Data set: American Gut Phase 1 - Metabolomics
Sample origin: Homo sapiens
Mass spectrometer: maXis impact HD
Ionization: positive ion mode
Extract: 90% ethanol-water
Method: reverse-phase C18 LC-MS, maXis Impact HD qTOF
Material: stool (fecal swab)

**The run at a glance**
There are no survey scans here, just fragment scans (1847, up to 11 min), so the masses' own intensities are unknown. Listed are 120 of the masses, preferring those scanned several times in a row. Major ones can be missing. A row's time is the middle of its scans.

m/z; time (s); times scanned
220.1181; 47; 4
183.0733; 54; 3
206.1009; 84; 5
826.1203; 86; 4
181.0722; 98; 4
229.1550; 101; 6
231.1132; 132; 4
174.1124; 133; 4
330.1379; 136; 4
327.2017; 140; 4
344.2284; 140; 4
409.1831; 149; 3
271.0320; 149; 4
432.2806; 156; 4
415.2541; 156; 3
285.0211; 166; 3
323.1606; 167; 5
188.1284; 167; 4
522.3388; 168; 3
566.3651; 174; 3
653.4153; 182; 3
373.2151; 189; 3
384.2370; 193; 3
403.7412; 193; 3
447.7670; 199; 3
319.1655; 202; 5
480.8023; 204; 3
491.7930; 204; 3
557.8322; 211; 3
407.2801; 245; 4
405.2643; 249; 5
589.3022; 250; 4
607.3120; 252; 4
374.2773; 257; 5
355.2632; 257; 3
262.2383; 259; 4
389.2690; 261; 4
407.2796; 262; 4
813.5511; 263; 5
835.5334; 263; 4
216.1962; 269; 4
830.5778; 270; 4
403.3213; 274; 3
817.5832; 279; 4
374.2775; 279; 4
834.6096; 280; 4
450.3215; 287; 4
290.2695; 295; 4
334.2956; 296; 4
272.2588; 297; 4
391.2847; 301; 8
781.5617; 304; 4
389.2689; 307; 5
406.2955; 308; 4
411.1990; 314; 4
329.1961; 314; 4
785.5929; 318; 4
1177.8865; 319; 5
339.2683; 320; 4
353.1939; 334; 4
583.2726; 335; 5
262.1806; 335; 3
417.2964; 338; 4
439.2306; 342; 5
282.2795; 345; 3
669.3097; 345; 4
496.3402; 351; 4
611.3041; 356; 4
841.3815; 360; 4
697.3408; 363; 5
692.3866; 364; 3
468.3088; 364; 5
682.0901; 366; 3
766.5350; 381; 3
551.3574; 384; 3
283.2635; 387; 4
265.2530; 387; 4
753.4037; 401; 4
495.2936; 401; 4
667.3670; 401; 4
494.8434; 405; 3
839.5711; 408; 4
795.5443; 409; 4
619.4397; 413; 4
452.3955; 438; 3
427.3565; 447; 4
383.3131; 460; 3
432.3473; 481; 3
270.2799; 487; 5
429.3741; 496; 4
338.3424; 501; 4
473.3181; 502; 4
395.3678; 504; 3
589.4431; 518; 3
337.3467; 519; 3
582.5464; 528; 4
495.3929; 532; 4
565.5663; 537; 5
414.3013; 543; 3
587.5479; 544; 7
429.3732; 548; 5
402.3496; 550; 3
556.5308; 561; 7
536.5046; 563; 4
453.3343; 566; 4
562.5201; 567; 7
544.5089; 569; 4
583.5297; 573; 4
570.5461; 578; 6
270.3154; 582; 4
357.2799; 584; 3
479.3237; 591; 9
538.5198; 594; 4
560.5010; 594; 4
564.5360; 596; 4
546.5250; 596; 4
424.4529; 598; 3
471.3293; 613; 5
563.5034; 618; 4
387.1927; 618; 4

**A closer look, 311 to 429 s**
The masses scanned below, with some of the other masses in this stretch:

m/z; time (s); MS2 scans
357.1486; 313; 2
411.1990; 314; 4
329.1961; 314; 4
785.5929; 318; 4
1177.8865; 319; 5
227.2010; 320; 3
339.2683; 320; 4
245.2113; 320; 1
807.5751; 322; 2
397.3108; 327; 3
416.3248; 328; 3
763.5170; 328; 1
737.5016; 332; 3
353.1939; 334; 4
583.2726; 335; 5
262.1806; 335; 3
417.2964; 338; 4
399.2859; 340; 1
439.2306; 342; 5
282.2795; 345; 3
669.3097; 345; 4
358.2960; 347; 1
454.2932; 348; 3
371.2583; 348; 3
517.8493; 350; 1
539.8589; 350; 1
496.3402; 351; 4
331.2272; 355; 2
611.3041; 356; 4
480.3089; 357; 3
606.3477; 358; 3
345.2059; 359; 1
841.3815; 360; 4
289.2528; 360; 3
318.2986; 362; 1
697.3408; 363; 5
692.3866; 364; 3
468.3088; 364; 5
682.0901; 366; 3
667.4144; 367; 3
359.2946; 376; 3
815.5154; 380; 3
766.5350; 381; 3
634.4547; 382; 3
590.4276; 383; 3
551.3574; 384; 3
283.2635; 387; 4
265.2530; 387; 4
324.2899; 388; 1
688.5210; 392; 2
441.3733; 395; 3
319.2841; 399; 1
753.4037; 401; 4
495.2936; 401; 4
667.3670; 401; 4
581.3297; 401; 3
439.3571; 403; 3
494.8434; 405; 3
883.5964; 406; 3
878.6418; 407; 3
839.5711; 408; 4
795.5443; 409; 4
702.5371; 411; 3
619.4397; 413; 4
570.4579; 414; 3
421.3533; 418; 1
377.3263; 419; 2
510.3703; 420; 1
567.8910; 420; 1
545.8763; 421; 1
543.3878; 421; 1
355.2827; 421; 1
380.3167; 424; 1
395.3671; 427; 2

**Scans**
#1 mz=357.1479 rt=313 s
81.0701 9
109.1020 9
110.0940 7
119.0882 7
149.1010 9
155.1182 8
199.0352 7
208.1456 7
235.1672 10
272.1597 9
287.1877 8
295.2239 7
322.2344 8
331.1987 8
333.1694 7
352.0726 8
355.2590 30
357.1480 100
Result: By mass alone: 155.1182 C8H15N2O+, 81.0701 C6H9+. Formula: undetermined. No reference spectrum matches.

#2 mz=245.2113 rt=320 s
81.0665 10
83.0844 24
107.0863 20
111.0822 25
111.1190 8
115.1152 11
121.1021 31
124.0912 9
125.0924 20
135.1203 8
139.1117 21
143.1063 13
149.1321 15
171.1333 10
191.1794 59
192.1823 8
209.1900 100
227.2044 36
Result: The ion is C14H29O3+. This ion alone may not settle the call. (p = 0.98).
Peaks: 107.0863 C8H11+; 121.1021 C9H13+; 143.1063 C8H15O2+; 149.1321 C11H17+; 191.1794 C14H23+ (loss of 3 H2O); 209.1900 C14H25O+ (loss of 2 H2O)

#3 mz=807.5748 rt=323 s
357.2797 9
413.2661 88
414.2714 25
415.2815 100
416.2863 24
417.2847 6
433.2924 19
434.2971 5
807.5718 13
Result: The ion is C48H80NaO8+. (p = 0.96). Likely class: Steroids and steroid derivatives.
Peaks: 357.2797 C24H37O2+; 413.2661 C24H38NaO4+; 415.2815 C24H40NaO4+; 433.2924 C24H42NaO5+; 807.5718 C48H80NaO8+ precursor

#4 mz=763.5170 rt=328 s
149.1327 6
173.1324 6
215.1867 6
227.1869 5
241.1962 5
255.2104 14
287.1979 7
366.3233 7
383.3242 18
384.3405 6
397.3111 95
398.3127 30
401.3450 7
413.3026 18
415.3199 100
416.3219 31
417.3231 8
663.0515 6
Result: By mass alone: 173.1324 C13H17+, 149.1327 C11H17+. Formula: undetermined. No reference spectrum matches.

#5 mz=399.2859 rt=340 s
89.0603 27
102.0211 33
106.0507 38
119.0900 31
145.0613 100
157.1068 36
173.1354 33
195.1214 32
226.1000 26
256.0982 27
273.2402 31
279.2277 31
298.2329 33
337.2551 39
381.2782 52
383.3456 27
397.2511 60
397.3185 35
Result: By mass alone: 145.0613 C5H9N2O3+, 89.0603 C4H9O2+. Possible markers: 89.0603 (polyethylene glycol unit). Formula: undetermined. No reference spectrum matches.

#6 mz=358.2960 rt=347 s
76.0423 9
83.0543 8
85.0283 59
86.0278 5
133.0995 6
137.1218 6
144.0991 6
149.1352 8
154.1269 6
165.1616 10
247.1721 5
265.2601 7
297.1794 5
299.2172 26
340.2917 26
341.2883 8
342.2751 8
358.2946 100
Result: The ion is C20H40NO4+. A better scan would help confirm this.

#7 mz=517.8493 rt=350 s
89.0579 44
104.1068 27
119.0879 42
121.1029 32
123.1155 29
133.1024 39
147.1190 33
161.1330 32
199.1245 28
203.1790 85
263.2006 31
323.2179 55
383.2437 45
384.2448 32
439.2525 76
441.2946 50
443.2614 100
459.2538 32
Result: By mass alone: 161.1330 C12H17+, 104.1068 C5H14NO+. Possible markers: 104.1068 (choline). Formula: undetermined. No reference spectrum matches.

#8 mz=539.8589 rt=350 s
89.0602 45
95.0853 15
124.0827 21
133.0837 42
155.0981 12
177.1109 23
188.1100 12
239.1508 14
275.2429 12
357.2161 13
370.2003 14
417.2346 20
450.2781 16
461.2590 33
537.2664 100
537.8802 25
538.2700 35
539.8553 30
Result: By mass alone: 95.0853 C7H11+, 89.0602 C4H9O2+. Possible markers: 89.0602 (polyethylene glycol unit). Formula: undetermined. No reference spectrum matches.

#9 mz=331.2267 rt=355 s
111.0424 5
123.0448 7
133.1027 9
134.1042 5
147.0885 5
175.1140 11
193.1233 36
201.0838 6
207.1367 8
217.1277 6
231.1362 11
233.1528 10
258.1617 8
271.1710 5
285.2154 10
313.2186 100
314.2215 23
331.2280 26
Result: C21H31O3+; most likely C21H30O3 as [M+H]+. No structure assigned.

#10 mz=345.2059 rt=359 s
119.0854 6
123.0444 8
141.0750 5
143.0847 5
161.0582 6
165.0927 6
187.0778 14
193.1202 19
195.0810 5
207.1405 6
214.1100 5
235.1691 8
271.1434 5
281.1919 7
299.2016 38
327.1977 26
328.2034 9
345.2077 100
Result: Tentatively 11-Nor-9-carboxy-.DELTA.9-THC, CCCCCc1cc(O)c2c(c1)OC(C)(C)C1CCC(C(=O)O)=CC21 (C21H28O4, [M+H]+).

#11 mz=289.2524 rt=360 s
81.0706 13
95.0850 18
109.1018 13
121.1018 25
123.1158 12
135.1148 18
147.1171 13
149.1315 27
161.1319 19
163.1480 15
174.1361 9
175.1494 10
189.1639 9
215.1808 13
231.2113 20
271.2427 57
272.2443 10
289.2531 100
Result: The ion is C20H33O+. (p = 1.00). Likely class: Prenol lipids.
Peaks: 81.0706 C6H9+; 95.0850 C7H11+; 109.1018 C8H13+; 121.1018 C9H13+; 147.1171 C11H15+; 161.1319 C12H17+; 163.1480 C12H19+; 189.1639 C14H21+; 231.2113 C17H27+ (loss of C3H6O); 271.2427 C20H31+ (loss of H2O); 289.2531 C20H33O+ precursor

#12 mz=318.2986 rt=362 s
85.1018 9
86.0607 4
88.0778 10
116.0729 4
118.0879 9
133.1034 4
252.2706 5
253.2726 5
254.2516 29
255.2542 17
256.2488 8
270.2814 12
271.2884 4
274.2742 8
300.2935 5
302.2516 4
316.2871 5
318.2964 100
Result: By mass alone: 86.0607 C4H8NO+. Formula: undetermined. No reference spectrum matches.

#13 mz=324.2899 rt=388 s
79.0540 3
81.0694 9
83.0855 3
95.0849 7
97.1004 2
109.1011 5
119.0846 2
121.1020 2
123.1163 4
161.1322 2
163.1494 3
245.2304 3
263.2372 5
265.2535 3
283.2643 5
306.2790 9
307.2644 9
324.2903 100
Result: The ion is C20H38NO2+. (p = 1.00).
Peaks: 79.0540 C6H7+; 81.0694 C6H9+; 83.0855 C6H11+; 95.0849 C7H11+; 97.1004 C7H13+; 109.1011 C8H13+; 121.1020 C9H13+; 123.1163 C9H15+; 161.1322 C12H17+; 263.2372 C18H31O+ (loss of C2H7NO); 265.2535 C18H33O+ (loss of C2H5NO); 283.2643 C18H35O2+ (loss of C2H3N); 306.2790 C20H36NO+ (loss of H2O); 307.2644 C20H35O2+ (loss of NH3); 324.2903 C20H38NO2+ precursor

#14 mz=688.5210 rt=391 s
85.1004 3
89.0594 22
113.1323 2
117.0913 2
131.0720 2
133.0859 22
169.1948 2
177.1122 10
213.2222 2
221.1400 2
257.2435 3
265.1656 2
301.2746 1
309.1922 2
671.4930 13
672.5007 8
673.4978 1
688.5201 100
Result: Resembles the [M+NH4]+ spectrum of Polidocanol (CCCCCCCCCCCCOCCOCCOCCOCCOCCOCCOCCOCCOCCO, m/z 600.4681); the precursor differs by +C4H8O2. Formula C34H70O12, [M+NH4]+. The link is tentative.
Peaks: 85.1004 C6H13+; 89.0594 C4H9O2+; 113.1323 C8H17+; 117.0913 C6H13O2+; 133.0859 C6H13O3+; 169.1948 C12H25+; 177.1122 C8H17O4+; 213.2222 C14H29O+; 265.1656 C12H25O6+; 301.2746 C18H37O3+; 309.1922 C14H29O7+; 671.4930 C34H71O12+ (loss of NH3); 688.5201 C34H74NO12+ precursor

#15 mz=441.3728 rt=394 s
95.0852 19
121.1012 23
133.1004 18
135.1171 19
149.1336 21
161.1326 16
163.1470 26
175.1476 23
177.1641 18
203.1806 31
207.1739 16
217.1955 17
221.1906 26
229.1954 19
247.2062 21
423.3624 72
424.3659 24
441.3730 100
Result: The ion is C30H49O2+. (p = 1.00). Likely class: Prenol lipids.
Peaks: 95.0852 C7H11+; 121.1012 C9H13+; 133.1004 C10H13+; 135.1171 C10H15+; 149.1336 C11H17+; 161.1326 C12H17+; 175.1476 C13H19+; 177.1641 C13H21+; 203.1806 C15H23+; 207.1739 C14H23O+; 217.1955 C16H25+; 221.1906 C15H25O+; 229.1954 C17H25+; 247.2062 C17H27O+; 423.3624 C30H47O+ (loss of H2O); 441.3730 C30H49O2+ precursor

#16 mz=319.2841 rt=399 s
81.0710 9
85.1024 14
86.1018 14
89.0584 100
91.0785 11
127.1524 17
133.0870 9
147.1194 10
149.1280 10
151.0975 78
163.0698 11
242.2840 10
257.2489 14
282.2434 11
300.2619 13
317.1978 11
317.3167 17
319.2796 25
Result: C18H39O4+; most likely C18H38O4 as [M+H]+. No structure assigned.

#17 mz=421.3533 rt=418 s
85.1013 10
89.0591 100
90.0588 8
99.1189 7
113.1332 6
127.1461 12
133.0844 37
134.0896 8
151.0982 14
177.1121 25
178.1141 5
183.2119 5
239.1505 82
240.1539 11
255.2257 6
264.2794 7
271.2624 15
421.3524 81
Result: The ion is C23H49O6+. A better scan would help confirm this.

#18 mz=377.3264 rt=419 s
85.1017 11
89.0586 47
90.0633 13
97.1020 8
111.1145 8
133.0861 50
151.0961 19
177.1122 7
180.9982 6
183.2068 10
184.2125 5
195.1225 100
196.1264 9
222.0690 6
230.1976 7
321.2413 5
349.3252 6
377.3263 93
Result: C21H45O5+; most likely C21H44O5 as [M+H]+. No structure assigned. A better scan would help confirm this. (p = 0.70).
Peaks: 85.1017 C6H13+; 97.1020 C7H13+; 151.0961 C6H15O4+; 195.1225 C8H19O5+; 377.3263 C21H45O5+ precursor
Candidates for C21H44O5 [M+H]+, with the chance of each: 2-[2-[2-(2-tridecoxyethoxy)ethoxy]ethoxy]ethanol, CCCCCCCCCCCCCOCCOCCOCCOCCO: 0.24; other: 0.76

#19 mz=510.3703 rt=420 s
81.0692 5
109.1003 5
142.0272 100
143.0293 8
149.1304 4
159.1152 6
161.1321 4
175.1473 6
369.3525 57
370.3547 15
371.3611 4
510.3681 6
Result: Tentatively CC(C)CCCC(C)C1CCC2C3CC=C4CC(OP(=O)(O)OCCN)CCC4(C)C3CCC12C or a related isomer (C29H52NO4P, [M+H]+). A better scan would help confirm this. (p = 0.60).
Peaks: 81.0692 C6H9+; 109.1003 C8H13+; 142.0272 C2H9NO4P+; 161.1321 C12H17+; 369.3525 C27H45+
Candidates, with the chance of each: CC(C)CCCC(C)C1CCC2C3CC=C4CC(OP(=O)(O)OCCN)CCC4(C)C3CCC12C as [M+H]+: 0.37; CC(C)CCCC(C)C1CCC2C3CC=C4CC(OP5(=O)OCCO5)CCC4(C)C3CCC12C as [M+NH4]+: 0.04; other: 0.59

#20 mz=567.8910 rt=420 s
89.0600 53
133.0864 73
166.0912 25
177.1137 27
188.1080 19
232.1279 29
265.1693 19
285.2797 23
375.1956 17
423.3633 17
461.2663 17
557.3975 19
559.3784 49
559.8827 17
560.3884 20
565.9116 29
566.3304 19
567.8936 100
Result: By mass alone: 133.0864 C6H13O3+, 89.0600 C4H9O2+. Possible markers: 133.0864 (polyethylene glycol unit), 89.0600 (polyethylene glycol unit). Formula: undetermined. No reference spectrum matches.

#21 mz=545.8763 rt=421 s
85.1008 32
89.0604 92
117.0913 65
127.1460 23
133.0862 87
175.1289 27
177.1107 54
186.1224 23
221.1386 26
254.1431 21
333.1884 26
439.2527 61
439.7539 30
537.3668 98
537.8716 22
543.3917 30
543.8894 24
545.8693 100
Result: By mass alone: 133.0862 C6H13O3+, 117.0913 C6H13O2+. Possible markers: 133.0862 (polyethylene glycol unit). Formula: undetermined. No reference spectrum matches.

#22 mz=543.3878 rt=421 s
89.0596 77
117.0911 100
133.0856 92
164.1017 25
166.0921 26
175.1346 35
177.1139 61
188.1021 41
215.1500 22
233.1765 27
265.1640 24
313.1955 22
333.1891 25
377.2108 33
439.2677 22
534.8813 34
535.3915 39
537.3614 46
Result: Tentative composition C30H55O8+. A better scan would help confirm this. Some main peaks are unassigned, so the spectrum may be mixed.

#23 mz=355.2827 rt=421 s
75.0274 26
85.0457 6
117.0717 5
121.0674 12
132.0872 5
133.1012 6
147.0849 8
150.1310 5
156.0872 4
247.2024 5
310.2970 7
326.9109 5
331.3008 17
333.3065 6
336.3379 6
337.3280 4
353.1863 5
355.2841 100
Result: The ion is C19H40NaO4+. This ion alone may not settle the call.

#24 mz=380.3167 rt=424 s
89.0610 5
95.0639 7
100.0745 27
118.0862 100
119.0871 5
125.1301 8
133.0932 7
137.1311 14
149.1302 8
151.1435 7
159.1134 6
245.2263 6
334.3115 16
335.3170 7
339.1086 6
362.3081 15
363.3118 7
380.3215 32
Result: C23H42NO3+; most likely C23H41NO3 as [M+H]+. No structure assigned. (p = 0.91).
Peaks: 118.0862 C5H12NO2+; 245.2263 C18H29+; 334.3115 C22H40NO+ (loss of CH2O2)

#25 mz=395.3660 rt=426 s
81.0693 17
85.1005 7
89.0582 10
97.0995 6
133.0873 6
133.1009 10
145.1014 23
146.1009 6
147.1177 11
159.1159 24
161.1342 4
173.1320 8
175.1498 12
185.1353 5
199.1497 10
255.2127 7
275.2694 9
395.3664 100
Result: Tentative composition C29H47+. A better scan would help confirm this.

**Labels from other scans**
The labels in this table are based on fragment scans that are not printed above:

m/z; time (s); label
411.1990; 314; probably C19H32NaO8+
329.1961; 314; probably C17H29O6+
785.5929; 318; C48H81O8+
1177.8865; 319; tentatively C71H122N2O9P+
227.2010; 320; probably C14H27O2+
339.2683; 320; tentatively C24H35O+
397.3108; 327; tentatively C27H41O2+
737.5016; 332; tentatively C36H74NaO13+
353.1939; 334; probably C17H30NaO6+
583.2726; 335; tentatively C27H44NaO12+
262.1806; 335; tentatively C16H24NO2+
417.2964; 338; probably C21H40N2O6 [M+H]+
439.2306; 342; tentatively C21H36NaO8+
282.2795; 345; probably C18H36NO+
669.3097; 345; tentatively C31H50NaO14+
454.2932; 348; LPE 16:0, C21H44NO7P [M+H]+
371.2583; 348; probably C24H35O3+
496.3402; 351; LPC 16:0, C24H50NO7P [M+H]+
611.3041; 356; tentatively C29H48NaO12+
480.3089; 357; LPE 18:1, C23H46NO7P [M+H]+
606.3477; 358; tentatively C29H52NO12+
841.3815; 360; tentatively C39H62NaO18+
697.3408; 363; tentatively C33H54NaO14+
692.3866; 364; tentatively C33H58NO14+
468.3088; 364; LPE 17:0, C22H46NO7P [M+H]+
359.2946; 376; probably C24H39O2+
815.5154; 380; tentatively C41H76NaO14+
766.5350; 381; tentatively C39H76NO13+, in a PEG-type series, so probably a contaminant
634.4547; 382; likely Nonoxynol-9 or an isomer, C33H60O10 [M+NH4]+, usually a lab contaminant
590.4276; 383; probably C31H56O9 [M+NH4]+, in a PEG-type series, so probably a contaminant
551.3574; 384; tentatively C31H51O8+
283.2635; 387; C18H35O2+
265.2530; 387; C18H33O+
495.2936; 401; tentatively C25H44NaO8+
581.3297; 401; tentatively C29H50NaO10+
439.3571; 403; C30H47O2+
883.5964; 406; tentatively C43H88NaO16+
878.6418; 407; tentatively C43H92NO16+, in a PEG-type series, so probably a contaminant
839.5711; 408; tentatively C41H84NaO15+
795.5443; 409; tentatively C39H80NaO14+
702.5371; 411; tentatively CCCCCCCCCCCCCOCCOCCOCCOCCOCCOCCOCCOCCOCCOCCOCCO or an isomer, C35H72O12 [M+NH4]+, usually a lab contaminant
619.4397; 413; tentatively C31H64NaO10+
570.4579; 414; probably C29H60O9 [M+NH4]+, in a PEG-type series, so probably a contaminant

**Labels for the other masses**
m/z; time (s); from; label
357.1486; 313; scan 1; not assigned
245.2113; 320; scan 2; probably C14H29O3+
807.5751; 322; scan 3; C48H80NaO8+
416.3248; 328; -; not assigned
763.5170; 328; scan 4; not assigned
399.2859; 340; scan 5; not assigned
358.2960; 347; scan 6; probably C20H40NO4+
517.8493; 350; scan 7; not assigned
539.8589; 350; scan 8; not assigned
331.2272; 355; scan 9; probably C21H30O3 [M+H]+
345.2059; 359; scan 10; tentatively 11-Nor-9-carboxy-.DELTA.9-THC, C21H28O4 [M+H]+
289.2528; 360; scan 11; C20H33O+
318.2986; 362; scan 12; not assigned
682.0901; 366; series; probably a PEG-type polymer or detergent, in a series 44.026 Da apart in neutral mass
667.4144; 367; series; probably a PEG-type polymer or detergent, in a series 44.026 Da apart in neutral mass
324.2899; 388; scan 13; C20H38NO2+
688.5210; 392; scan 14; probably C34H70O12 [M+NH4]+, in a PEG-type series, so probably a contaminant
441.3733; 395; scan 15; C30H49O2+
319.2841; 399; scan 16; probably C18H38O4 [M+H]+
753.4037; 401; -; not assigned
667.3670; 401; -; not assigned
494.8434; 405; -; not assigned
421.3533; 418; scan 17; probably C23H49O6+
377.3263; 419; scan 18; probably C21H44O5 [M+H]+
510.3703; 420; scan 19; tentatively CC(C)CCCC(C)C1CCC2C3CC=C4CC(OP(=O)(O)OCCN)CCC4(C)C3CCC12C or an isomer, C29H52NO4P [M+H]+
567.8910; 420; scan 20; not assigned
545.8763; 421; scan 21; not assigned
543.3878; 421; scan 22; tentatively C30H55O8+ (the spectrum may be mixed)
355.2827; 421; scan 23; probably C19H40NaO4+
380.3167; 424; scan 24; probably C23H41NO3 [M+H]+
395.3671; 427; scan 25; tentatively C29H47+